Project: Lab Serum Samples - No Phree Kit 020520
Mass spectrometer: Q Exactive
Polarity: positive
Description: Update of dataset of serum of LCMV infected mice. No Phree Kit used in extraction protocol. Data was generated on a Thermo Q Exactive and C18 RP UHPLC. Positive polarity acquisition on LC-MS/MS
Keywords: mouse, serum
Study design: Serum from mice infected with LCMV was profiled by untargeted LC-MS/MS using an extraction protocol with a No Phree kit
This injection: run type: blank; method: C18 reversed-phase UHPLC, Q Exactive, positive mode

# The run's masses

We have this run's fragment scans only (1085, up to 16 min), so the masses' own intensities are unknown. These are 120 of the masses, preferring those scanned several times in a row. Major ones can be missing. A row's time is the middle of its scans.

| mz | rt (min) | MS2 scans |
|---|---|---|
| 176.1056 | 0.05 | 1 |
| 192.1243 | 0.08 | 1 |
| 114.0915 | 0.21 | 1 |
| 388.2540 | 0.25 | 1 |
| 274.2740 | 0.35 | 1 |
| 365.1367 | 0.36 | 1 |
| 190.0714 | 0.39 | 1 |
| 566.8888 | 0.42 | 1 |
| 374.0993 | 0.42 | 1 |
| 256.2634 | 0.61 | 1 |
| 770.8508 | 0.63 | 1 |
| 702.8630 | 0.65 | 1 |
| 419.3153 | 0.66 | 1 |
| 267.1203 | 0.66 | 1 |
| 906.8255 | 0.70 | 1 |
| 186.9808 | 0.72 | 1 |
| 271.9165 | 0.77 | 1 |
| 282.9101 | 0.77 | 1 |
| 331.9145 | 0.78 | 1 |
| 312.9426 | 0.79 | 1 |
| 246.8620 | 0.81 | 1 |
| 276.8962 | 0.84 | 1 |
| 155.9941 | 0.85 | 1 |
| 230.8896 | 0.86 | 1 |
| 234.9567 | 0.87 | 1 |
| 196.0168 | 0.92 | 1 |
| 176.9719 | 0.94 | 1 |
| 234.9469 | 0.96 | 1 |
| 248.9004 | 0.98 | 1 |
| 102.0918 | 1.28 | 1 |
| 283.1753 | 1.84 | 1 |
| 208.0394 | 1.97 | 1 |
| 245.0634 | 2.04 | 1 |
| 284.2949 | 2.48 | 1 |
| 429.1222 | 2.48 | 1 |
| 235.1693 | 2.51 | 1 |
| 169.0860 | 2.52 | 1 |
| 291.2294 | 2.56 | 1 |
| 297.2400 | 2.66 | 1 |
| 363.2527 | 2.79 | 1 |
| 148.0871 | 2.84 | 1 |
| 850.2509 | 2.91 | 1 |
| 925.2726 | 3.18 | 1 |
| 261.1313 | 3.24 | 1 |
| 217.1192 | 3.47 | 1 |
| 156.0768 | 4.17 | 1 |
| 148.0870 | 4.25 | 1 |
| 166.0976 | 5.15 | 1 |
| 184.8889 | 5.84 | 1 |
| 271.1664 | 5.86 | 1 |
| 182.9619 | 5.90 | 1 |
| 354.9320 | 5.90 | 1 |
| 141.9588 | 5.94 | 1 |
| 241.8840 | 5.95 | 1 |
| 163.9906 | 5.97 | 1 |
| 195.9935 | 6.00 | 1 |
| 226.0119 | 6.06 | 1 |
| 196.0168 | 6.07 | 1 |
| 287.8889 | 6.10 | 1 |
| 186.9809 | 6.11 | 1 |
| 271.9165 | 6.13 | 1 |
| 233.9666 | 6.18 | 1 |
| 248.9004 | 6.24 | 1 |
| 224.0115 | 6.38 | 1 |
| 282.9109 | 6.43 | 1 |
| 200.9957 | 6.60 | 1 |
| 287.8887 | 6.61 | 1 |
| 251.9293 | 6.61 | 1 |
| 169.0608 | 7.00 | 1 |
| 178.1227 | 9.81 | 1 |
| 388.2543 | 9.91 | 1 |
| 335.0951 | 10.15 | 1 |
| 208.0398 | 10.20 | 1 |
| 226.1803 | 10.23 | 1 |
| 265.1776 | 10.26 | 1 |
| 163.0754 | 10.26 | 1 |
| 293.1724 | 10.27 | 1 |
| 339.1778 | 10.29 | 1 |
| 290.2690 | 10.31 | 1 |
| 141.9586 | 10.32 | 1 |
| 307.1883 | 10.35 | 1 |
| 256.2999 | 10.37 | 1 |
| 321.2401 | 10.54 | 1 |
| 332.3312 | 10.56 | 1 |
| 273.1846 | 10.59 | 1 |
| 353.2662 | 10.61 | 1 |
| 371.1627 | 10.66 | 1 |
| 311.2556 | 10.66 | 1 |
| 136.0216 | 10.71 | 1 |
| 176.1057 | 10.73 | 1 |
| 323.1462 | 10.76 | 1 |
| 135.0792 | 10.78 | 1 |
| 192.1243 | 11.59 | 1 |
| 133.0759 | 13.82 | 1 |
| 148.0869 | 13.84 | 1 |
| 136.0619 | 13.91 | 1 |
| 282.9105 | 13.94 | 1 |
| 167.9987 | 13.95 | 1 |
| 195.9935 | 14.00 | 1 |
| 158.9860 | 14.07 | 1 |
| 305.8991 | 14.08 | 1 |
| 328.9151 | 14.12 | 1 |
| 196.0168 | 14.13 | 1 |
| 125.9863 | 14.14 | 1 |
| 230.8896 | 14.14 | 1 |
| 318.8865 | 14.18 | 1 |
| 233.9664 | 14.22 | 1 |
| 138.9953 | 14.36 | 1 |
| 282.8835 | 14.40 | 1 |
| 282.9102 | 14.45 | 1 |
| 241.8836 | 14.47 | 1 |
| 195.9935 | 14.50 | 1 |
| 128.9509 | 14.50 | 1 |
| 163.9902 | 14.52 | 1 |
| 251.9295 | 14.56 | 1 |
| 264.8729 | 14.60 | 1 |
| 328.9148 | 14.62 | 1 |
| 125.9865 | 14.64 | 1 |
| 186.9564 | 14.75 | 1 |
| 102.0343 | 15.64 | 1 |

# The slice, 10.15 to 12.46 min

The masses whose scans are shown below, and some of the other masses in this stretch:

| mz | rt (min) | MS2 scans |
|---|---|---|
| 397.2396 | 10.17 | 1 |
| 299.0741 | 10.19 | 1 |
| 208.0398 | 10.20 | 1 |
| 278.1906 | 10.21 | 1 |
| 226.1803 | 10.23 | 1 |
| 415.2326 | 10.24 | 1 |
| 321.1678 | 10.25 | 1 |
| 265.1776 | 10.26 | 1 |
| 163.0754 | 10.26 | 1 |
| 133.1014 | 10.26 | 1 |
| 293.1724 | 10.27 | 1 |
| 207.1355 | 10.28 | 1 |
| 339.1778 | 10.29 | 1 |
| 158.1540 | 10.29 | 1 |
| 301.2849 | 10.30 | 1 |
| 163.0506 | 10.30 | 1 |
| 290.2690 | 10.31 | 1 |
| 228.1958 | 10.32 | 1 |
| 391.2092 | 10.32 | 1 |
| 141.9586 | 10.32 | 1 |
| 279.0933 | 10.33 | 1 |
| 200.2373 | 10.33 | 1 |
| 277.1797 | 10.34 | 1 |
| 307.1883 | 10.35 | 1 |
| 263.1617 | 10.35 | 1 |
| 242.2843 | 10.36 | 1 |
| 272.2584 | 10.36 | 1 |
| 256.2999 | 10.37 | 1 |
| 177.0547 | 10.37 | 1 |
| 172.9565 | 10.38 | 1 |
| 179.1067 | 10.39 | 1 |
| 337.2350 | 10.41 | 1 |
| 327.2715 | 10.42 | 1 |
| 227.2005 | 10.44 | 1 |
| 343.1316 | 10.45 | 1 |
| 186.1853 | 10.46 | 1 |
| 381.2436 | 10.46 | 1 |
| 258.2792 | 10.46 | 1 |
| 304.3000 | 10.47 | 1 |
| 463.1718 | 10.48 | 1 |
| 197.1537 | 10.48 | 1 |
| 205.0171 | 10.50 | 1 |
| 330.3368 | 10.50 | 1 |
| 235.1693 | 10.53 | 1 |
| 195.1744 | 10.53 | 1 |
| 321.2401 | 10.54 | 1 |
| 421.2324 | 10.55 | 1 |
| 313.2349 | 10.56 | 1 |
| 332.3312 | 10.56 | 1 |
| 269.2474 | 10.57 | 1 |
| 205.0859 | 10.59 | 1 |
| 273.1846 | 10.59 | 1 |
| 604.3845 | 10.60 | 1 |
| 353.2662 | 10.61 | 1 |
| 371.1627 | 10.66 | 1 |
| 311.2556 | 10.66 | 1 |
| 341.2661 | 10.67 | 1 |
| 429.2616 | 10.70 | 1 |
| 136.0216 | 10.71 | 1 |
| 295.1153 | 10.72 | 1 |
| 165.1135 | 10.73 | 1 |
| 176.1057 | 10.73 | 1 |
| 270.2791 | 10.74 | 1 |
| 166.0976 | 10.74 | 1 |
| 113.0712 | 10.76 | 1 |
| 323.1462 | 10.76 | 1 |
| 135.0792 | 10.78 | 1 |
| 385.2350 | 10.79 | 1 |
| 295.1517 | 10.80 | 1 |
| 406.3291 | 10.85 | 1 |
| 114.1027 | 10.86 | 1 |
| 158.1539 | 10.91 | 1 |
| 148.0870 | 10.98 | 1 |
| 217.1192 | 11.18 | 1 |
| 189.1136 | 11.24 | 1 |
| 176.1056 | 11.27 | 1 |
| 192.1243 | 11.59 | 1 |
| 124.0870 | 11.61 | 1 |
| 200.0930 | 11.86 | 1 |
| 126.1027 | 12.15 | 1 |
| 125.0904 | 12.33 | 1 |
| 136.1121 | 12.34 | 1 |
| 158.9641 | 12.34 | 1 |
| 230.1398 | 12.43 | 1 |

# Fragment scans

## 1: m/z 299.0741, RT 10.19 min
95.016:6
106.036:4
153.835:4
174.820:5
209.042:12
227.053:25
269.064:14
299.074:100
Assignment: Ion formula probably C11H16NaO8+.
Fragment ions: 299.074 C11H16NaO8+ (precursor); 269.064 C10H14NaO7+ (loss of CH2O); 227.053 C8H12NaO6+ (loss of C3H4O2); 209.042 C8H10NaO5+ (loss of C3H6O3)

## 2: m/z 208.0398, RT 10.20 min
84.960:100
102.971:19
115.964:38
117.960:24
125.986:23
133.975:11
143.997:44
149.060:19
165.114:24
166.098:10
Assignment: Reads as calcium adduct ion (CaC7H10N3O2+).

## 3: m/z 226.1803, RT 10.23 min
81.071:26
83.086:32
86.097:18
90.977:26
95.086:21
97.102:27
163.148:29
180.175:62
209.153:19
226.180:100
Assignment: Composition C13H24NO2+; not identified further.
Fragment ions: 226.180 C13H24NO2+ (precursor); 209.153 C13H21O2+ (loss of NH3); 180.175 C12H22N+ (loss of CH2O2); 163.148 C12H19+ (loss of CH5NO2); 97.102 C7H13+; 95.086 C7H11+; 86.097 C5H12N+; 83.086 C6H11+; 81.071 C6H9+
Candidates, with the chance of each: 13-amino-13-oxotridecanoic acid, NC(=O)CCCCCCCCCCCC(=O)O as [M+H-H2O]+ (in silico): 0.09; azacyclotetradecane-2,14-dione, O=C1CCCCCCCCCCCC(=O)N1 as [M+H]+: 0.03; 12-(methylamino)-12-oxododecanoic acid, CNC(=O)CCCCCCCCCCC(=O)O as [M+H-H2O]+: 0.03; none of these: 0.85

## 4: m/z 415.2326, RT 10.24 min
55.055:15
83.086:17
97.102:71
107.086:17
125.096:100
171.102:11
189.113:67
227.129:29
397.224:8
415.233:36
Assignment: Composition C21H35O8+; not identified further.
Fragment ions: 415.233 C21H35O8+ (precursor); 397.224 C21H33O7+ (loss of H2O); 227.129 C12H19O4+; 189.113 C9H17O4+; 171.102 C9H15O3+; 125.096 C8H13O+; 107.086 C8H11+; 97.102 C7H13+; 83.086 C6H11+; 55.055 C4H7+

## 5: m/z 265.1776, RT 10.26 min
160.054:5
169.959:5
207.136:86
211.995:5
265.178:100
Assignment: Ion formula probably C14H26NaO3+.
Fragment ions: 265.178 C14H26NaO3+ (precursor); 207.136 C11H20NaO2+ (loss of C3H6O)

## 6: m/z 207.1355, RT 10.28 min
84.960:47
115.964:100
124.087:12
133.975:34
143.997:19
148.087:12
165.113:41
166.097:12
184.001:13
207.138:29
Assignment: Small ions: 124.087 C6H10N3+.

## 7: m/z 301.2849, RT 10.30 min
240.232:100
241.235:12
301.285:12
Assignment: [M+H]+ of C17H36N2O2; probably lauramidopropyl dimethylamine oxide, CCCCCCCCCCCC(=O)NCCC[N+](C)(C)[O-] or a near isomer. Likely class: Fatty Acyls.
Fragment ions: 301.285 C17H37N2O2+ (precursor); 240.232 C15H30NO+ (loss of C2H7NO)

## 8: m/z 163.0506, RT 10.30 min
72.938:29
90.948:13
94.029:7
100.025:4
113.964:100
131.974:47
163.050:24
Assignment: Ion formula probably C8H7N2O2+. Much of the strong signal is not assigned to this ion.

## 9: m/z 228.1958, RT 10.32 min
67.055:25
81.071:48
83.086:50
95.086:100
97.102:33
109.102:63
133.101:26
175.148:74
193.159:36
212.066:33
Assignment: Composition C13H26NO2+; not identified further. Likely class: Fatty Acyls.
Fragment ions: 193.159 C13H21O+ (loss of H2O + NH3); 175.148 C13H19+ (loss of 2 H2O + NH3); 133.101 C10H13+; 109.102 C8H13+; 97.102 C7H13+; 95.086 C7H11+; 83.086 C6H11+; 81.071 C6H9+; 67.055 C5H7+

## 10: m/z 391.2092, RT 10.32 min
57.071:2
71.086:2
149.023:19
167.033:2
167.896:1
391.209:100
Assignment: Small ions: 71.086 C5H11+. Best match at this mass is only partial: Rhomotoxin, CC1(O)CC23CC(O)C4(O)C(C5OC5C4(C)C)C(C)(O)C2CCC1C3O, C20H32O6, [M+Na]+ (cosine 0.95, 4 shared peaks).

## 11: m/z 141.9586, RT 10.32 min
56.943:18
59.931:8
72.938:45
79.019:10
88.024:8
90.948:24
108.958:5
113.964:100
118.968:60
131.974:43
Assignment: Reads as inorganic or metal-containing ion.

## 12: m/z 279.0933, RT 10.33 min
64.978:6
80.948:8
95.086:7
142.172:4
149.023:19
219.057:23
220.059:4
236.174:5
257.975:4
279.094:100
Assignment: Composition C18H16OP+; not identified further. A better scan would help confirm this.

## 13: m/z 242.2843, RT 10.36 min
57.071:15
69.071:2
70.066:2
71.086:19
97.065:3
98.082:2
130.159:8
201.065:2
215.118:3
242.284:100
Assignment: Composition C16H36N+; not identified further. Likely class: Organonitrogen compounds.
Fragment ions: 242.284 C16H36N+ (precursor); 130.159 C8H20N+; 71.086 C5H11+; 69.071 C5H9+; 57.071 C4H9+

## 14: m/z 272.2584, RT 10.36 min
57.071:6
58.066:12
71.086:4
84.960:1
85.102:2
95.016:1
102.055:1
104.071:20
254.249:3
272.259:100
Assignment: [M+H]+ of C16H33NO2; a weak lead is 2-(Dodecyldimethylammonio)acetate, CCCCCCCCCCCC[N+](C)(C)CC(=O)[O-] or something close to it. Likely class: Carboxylic acids and derivatives.
Fragment ions: 272.259 C16H34NO2+ (precursor); 254.249 C16H32NO+ (loss of H2O); 104.071 C4H10NO2+; 102.055 C4H8NO2+; 85.102 C6H13+; 71.086 C5H11+; 58.066 C3H8N+; 57.071 C4H9+
Candidates for C16H33NO2 [M+H]+, with the chance of each: 2-(Dodecyldimethylammonio)acetate, CCCCCCCCCCCC[N+](C)(C)CC(=O)[O-]: 0.49; none of these: 0.51

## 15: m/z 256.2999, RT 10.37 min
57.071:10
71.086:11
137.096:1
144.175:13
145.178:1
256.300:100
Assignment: Ion formula probably C17H38N+.
Fragment ions: 256.300 C17H38N+ (precursor); 144.175 C9H22N+; 71.086 C5H11+; 57.071 C4H9+

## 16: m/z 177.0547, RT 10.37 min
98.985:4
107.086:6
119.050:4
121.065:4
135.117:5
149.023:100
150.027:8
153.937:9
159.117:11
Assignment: Ion formula probably C10H9O3+. This spectrum alone may not be enough to confirm it.
Fragment ions: 149.023 C8H5O3+ (loss of C2H4); 121.065 C8H9O+ (loss of C2O2); 119.050 C8H7O+ (loss of C2H2O2)
Candidates for C10H10O4 [M+H-H2O]+, with the chance of each: Monoethyl phthalate, CCOC(=O)c1ccccc1C(=O)O: 0.32; none of these: 0.68

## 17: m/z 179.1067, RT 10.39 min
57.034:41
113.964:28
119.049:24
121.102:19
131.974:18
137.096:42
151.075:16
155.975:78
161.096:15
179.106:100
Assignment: Likely formula C11H14O2 ([M+H]+, ion C11H15O2+).

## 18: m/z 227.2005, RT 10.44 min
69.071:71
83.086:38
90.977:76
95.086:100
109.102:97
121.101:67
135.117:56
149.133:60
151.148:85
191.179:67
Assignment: Mass differences fit 2 H2O to 191.179. Small ions: 151.148 C11H19+, 109.102 C8H13+, 95.086 C7H11+, 83.086 C6H11+, 69.071 C5H9+.

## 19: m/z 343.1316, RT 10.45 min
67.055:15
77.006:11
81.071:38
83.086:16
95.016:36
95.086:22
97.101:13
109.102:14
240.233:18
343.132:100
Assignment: Small ions: 109.102 C8H13+, 97.101 C7H13+, 95.086 C7H11+, 83.086 C6H11+, 81.071 C6H9+, 67.055 C5H7+. Formula candidates: C15H23N2O5S+ 0.16.

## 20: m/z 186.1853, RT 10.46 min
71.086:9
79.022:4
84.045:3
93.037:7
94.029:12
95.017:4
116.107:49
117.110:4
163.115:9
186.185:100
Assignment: Likely formula C11H23NO ([M+H]+, ion C11H24NO+).
Fragment ions: 186.185 C11H24NO+ (precursor); 116.107 C6H14NO+ (loss of C5H10); 71.086 C5H11+
Candidates for C11H23NO [M+H]+, with the chance of each: CCC(C)CNC(=O)C(C)C(C)C (in silico): 0.14; 3-methyl-N-(2-methylbutyl)pentanamide, CCC(C)CNC(=O)CC(C)CC: 0.04; none of these: 0.82

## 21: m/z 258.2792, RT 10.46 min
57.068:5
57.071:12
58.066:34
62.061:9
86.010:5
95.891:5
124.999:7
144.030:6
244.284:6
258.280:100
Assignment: Composition C16H36NO+; not identified further.
Fragment ions: 258.280 C16H36NO+ (precursor); 62.061 C2H8NO+; 58.066 C3H8N+; 57.071 C4H9+

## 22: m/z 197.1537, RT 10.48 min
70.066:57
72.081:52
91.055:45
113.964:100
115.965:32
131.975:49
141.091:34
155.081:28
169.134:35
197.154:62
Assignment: Mass differences fit C4H8 to 141.091. Small ions: 169.134 C9H17N2O+.

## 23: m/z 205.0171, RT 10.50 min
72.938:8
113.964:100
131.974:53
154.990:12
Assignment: Reads as inorganic or metal-containing ion.

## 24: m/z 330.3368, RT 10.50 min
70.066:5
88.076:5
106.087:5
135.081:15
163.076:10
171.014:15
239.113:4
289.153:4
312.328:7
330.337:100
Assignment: Composition C20H44NO2+; not identified further.

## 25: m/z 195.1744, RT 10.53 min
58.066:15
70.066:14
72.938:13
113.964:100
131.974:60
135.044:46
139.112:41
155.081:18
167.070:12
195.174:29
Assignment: Mass differences fit C4H8 to 139.112. Small ions: 139.112 C9H15O+.

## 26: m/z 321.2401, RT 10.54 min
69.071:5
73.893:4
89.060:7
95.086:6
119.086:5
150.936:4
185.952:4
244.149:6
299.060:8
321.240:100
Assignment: Ion formula probably C18H34NaO3+. This spectrum alone may not be enough to confirm it.

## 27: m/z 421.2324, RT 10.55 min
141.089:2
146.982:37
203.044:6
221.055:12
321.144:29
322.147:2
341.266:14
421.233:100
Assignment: Likely formula C18H39O7P ([M+Na]+, ion C18H39NaO7P+). Likely class: Organic phosphoric acids and derivatives.
Fragment ions: 421.233 C18H39NaO7P+ (precursor); 341.266 C18H38NaO4+ (loss of HPO3); 321.144 C12H27NaO6P+; 221.055 C6H15NaO5P+; 203.044 C6H13NaO4P+; 146.982 C2H5NaO4P+; 141.089 C6H14NaO2+
Candidates for C18H39O7P [M+Na]+, with the chance of each: Tri(butoxyethyl)phosphate, CCCCOCCOP(=O)(OCCOCCCC)OCCOCCCC: 0.13; none of these: 0.87

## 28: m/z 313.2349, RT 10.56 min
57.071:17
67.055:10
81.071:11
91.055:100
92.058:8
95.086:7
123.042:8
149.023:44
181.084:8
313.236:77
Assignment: Small ions: 95.086 C7H11+, 91.055 C7H7+. Formula candidates: C16H34NaO4+ 0.10.

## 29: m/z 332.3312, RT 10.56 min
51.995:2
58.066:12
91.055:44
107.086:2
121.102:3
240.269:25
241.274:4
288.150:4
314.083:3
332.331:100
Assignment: Composition C23H42N+; not identified further. Likely class: Benzene and substituted derivatives.
Fragment ions: 332.331 C23H42N+ (precursor); 240.269 C16H34N+ (loss of C7H8); 121.102 C9H13+; 107.086 C8H11+; 91.055 C7H7+; 58.066 C3H8N+

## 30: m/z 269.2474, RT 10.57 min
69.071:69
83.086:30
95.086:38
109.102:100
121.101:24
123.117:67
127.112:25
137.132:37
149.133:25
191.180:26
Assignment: Likely formula C17H32O2 ([M+H]+, ion C17H33O2+).
Fragment ions: 191.180 C14H23+; 137.132 C10H17+; 127.112 C8H15O+; 123.117 C9H15+; 121.101 C9H13+; 109.102 C8H13+; 95.086 C7H11+; 83.086 C6H11+; 69.071 C5H9+
Candidates for C17H32O2 [M+H]+, with the chance of each: CC(O)CC1C(C)(O)CCC2C(C)(C)CCCC21C: 0.16; none of these: 0.84

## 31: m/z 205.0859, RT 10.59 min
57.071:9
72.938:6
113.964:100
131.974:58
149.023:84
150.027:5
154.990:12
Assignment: Composition C12H13O3+; not identified further. Much of the strong signal is not assigned to this ion.

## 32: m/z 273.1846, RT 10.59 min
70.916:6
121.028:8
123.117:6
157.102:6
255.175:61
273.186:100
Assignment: Likely formula C18H24O2 ([M+H]+, ion C18H25O2+).
Fragment ions: 273.186 C18H25O2+ (precursor); 255.175 C18H23O+ (loss of H2O); 157.102 C12H13+; 123.117 C9H15+; 121.028 C7H5O2+
Candidates for C18H24O2 [M+H]+, with the chance of each: Galaxolidone, CC1COC(=O)c2cc3c(cc21)C(C)(C)C(C)C3(C)C: 0.42; none of these: 0.58

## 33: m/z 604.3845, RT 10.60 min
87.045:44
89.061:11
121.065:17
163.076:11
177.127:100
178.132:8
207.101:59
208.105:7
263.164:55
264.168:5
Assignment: [M+NH4]+ of C34H50O8: Cc1cc(CCC(=O)OCCOCCOCCOC(=O)CCc2cc(C)c(O)c(C(C)(C)C)c2)cc(C(C)(C)C)c1O, or an isomer much like it. Likely class: Benzene and substituted derivatives.
Fragment ions: 263.164 C16H23O3+; 177.127 C12H17O+; 163.076 C10H11O2+; 121.065 C8H9O+; 87.045 C4H7O2+
Candidates for C34H50O8 [M+NH4]+, with the chance of each: Cc1cc(CCC(=O)OCCOCCOCCOC(=O)CCc2cc(C)c(O)c(C(C)(C)C)c2)cc(C(C)(C)C)c1O: 0.43; none of these: 0.57

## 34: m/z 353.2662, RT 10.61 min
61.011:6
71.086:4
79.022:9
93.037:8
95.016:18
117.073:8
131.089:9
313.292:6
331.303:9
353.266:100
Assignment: Small ions: 71.086 C5H11+.

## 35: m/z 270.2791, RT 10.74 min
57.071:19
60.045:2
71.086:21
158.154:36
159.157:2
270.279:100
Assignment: Likely formula C17H35NO ([M+H]+, ion C17H36NO+).
Fragment ions: 270.279 C17H36NO+ (precursor); 158.154 C9H20NO+; 71.086 C5H11+; 60.045 C2H6NO+; 57.071 C4H9+
Candidates for C17H35NO [M+H]+, with the chance of each: N,N-bis(2-ethylhexyl)formamide, CCCCC(CC)CN(C=O)CC(CC)CCCC: 0.15; N,N-dioctylformamide, CCCCCCCCN(C=O)CCCCCCCC: 0.06; N-octylnonanamide, CCCCCCCCNC(=O)CCCCCCCC: 0.04; none of these: 0.75

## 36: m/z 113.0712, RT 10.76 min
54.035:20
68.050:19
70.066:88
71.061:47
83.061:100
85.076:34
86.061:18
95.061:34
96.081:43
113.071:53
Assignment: Composition C5H9N2O+; not identified further.
Fragment ions: 113.071 C5H9N2O+ (precursor); 95.061 C5H7N2+ (loss of H2O); 86.061 C4H8NO+ (loss of HCN); 85.076 C4H9N2+ (loss of CO); 83.061 C4H7N2+ (loss of CH2O); 71.061 C3H7N2+ (loss of C2H2O); 70.066 C4H8N+ (loss of HNCO); 68.050 C4H6N+ (loss of CH3NO); 54.035 C3H4N+ (loss of C2H5NO)

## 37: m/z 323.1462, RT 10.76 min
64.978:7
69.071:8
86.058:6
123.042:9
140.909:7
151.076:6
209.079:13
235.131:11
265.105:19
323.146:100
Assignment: Ion formula probably C15H24NaO6+.
Fragment ions: 323.146 C15H24NaO6+ (precursor); 265.105 C12H18NaO5+ (loss of C3H6O); 235.131 C12H20NaO3+ (loss of C3H4O3); 209.079 C9H14NaO4+; 151.076 C9H11O2+; 123.042 C5H8NaO2+; 69.071 C5H9+

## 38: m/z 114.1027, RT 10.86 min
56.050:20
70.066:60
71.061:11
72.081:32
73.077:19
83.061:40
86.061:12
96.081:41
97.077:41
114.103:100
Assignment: Composition C5H12N3+; not identified further.
Fragment ions: 114.103 C5H12N3+ (precursor); 97.077 C5H9N2+ (loss of NH3); 83.061 C4H7N2+ (loss of CH5N); 73.077 C3H9N2+ (loss of C2H3N); 72.081 C4H10N+ (loss of CH2N2); 71.061 C3H7N2+ (loss of C2H5N); 70.066 C4H8N+ (loss of CH4N2); 56.050 C3H6N+ (loss of C2H6N2)

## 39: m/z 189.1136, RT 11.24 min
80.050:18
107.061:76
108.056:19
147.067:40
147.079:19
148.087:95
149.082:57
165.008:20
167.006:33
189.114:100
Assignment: Composition C10H13N4+; not identified further. Another ion of the same compound would help confirm this.
Fragment ions: 189.114 C10H13N4+ (precursor); 149.082 C7H9N4+ (loss of C3H4); 148.087 C8H10N3+ (loss of C2H3N); 147.079 C8H9N3+•; 147.067 C7H7N4+ (loss of C3H6); 108.056 C5H6N3+ (loss of C5H7N); 107.061 C6H7N2+ (loss of C4H6N2); 80.050 C5H6N+

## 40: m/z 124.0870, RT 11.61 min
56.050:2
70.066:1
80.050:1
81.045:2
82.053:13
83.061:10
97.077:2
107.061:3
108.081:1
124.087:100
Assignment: Composition C6H10N3+; not identified further.
Fragment ions: 124.087 C6H10N3+ (precursor); 107.061 C6H7N2+ (loss of NH3); 97.077 C5H9N2+ (loss of HCN); 83.061 C4H7N2+ (loss of C2H3N); 81.045 C4H5N2+ (loss of C2H5N); 80.050 C5H6N+ (loss of CH4N2); 70.066 C4H8N+ (loss of C2H2N2); 56.050 C3H6N+ (loss of C3H4N2)

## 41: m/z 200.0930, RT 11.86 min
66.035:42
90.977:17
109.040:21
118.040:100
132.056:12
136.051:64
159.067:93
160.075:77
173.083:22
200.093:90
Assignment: Composition C10H10N5+; not identified further.
Fragment ions: 200.093 C10H10N5+ (precursor); 173.083 C9H9N4+ (loss of HCN); 160.075 C8H8N4+•; 159.067 C8H7N4+ (loss of C2H3N); 132.056 C7H6N3+ (loss of C3H4N2); 118.040 C6H4N3+ (loss of C4H6N2); 66.035 C4H4N+

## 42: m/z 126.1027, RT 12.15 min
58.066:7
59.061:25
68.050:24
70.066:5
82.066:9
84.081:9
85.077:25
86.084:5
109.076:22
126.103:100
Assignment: Composition C6H12N3+; not identified further.
Fragment ions: 126.103 C6H12N3+ (precursor); 109.076 C6H9N2+ (loss of NH3); 85.077 C4H9N2+ (loss of C2H3N); 84.081 C5H10N+ (loss of CH2N2); 82.066 C5H8N+ (loss of CH4N2); 70.066 C4H8N+ (loss of C2H4N2); 68.050 C4H6N+ (loss of C2H6N2); 59.061 C2H7N2+ (loss of C4H5N); 58.066 C3H8N+ (loss of C3H4N2)

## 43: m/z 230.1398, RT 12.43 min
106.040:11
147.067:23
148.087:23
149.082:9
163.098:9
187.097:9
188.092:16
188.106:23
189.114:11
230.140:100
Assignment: Composition C12H16N5+; not identified further. Another ion of the same compound would help confirm this.
Fragment ions: 230.140 C12H16N5+ (precursor); 189.114 C10H13N4+ (loss of C2H3N); 188.106 C10H12N4+•; 163.098 C8H11N4+ (loss of C4H5N); 149.082 C7H9N4+ (loss of C5H7N); 148.087 C8H10N3+ (loss of C4H6N2); 147.067 C7H7N4+ (loss of C5H9N); 106.040 C5H4N3+

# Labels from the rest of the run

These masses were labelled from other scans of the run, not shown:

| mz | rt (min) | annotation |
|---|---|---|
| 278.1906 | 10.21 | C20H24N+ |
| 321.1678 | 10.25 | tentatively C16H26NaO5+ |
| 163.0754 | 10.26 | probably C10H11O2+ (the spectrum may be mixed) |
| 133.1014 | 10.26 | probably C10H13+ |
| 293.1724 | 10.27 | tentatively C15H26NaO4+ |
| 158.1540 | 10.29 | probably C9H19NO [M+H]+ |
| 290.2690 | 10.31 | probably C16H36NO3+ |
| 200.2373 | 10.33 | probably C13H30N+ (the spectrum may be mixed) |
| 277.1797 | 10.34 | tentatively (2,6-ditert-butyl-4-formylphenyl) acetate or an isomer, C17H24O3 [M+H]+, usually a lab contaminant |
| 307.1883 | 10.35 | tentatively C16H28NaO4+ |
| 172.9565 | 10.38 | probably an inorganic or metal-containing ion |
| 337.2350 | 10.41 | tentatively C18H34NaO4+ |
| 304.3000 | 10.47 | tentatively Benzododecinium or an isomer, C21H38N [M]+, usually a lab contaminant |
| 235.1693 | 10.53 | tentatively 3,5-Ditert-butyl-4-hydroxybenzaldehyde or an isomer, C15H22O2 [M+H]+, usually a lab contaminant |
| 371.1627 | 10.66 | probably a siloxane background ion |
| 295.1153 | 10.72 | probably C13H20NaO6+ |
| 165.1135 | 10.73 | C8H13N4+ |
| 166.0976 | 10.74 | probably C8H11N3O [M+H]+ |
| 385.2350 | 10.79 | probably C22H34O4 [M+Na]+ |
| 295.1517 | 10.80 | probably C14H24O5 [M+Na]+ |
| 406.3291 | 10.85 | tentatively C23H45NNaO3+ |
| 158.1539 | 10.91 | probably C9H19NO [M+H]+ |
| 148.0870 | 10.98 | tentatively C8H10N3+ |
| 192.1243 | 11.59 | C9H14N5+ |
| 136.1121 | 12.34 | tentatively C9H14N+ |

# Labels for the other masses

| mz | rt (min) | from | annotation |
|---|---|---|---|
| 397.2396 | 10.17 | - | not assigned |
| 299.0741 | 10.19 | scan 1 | tentatively C11H16NaO8+ |
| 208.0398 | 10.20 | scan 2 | probably a calcium adduct ion |
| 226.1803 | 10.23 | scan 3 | C13H24NO2+ |
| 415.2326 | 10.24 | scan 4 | C21H35O8+ |
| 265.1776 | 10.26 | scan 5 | tentatively C14H26NaO3+ |
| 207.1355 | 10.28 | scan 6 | not assigned |
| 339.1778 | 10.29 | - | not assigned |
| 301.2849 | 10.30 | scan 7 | likely lauramidopropyl dimethylamine oxide or an isomer, C17H36N2O2 [M+H]+, usually a lab contaminant |
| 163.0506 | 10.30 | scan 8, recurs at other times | tentatively C8H7N2O2+ (the spectrum may be mixed) (perhaps background, or a peak's tail) |
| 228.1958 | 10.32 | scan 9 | C13H26NO2+ |
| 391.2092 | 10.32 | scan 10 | not assigned |
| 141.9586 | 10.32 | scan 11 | probably an inorganic or metal-containing ion |
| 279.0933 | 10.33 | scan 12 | probably C18H16OP+ |
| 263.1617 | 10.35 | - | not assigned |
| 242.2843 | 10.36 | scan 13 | C16H36N+ |
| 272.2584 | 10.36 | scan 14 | tentatively 2-(Dodecyldimethylammonio)acetate or an isomer, C16H33NO2 [M+H]+, usually a lab contaminant |
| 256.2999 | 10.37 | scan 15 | tentatively C17H38N+ |
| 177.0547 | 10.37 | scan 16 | tentatively C10H9O3+ |
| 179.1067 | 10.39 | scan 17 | probably C11H14O2 [M+H]+ |
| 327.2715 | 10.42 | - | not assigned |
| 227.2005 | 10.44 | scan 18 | not assigned |
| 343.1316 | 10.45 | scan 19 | not assigned |
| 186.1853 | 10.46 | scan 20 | probably C11H23NO [M+H]+ |
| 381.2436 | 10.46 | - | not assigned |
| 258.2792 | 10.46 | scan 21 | C16H36NO+ |
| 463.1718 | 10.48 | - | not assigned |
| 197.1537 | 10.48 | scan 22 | not assigned |
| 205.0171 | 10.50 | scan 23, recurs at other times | probably an inorganic or metal-containing ion (perhaps background, or a peak's tail) |
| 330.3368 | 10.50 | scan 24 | probably C20H44NO2+ |
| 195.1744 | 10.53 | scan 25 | not assigned |
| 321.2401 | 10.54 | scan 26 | tentatively C18H34NaO3+ |
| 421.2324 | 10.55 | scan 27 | probably C18H39O7P [M+Na]+ |
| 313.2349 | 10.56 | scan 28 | not assigned |
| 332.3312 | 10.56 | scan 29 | C23H42N+ |
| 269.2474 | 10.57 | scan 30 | probably C17H32O2 [M+H]+ |
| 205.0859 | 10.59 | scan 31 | probably C12H13O3+ (the spectrum may be mixed) |
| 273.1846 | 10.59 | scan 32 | probably C18H24O2 [M+H]+ |
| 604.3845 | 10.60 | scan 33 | Cc1cc(CCC(=O)OCCOCCOCCOC(=O)CCc2cc(C)c(O)c(C(C)(C)C)c2)cc(C(C)(C)C)c1O or an isomer, C34H50O8 [M+NH4]+, usually a lab contaminant |
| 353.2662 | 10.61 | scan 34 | not assigned |
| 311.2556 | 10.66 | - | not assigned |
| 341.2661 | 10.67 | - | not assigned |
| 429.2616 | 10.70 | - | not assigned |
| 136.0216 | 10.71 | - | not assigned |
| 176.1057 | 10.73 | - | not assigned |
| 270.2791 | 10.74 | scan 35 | probably C17H35NO [M+H]+ |
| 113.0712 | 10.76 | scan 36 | C5H9N2O+ |
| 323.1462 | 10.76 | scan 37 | tentatively C15H24NaO6+ |
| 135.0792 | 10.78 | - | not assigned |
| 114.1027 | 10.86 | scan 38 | C5H12N3+ |
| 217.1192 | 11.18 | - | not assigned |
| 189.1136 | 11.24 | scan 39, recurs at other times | probably C10H13N4+ (perhaps background, or a peak's tail) |
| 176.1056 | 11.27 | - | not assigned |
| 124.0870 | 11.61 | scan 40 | C6H10N3+ |
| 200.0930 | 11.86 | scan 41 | C10H10N5+ |
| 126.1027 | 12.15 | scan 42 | C6H12N3+ |
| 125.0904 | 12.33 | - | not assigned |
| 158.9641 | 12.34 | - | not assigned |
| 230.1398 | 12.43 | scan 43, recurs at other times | probably C12H16N5+ (perhaps background, or a peak's tail) |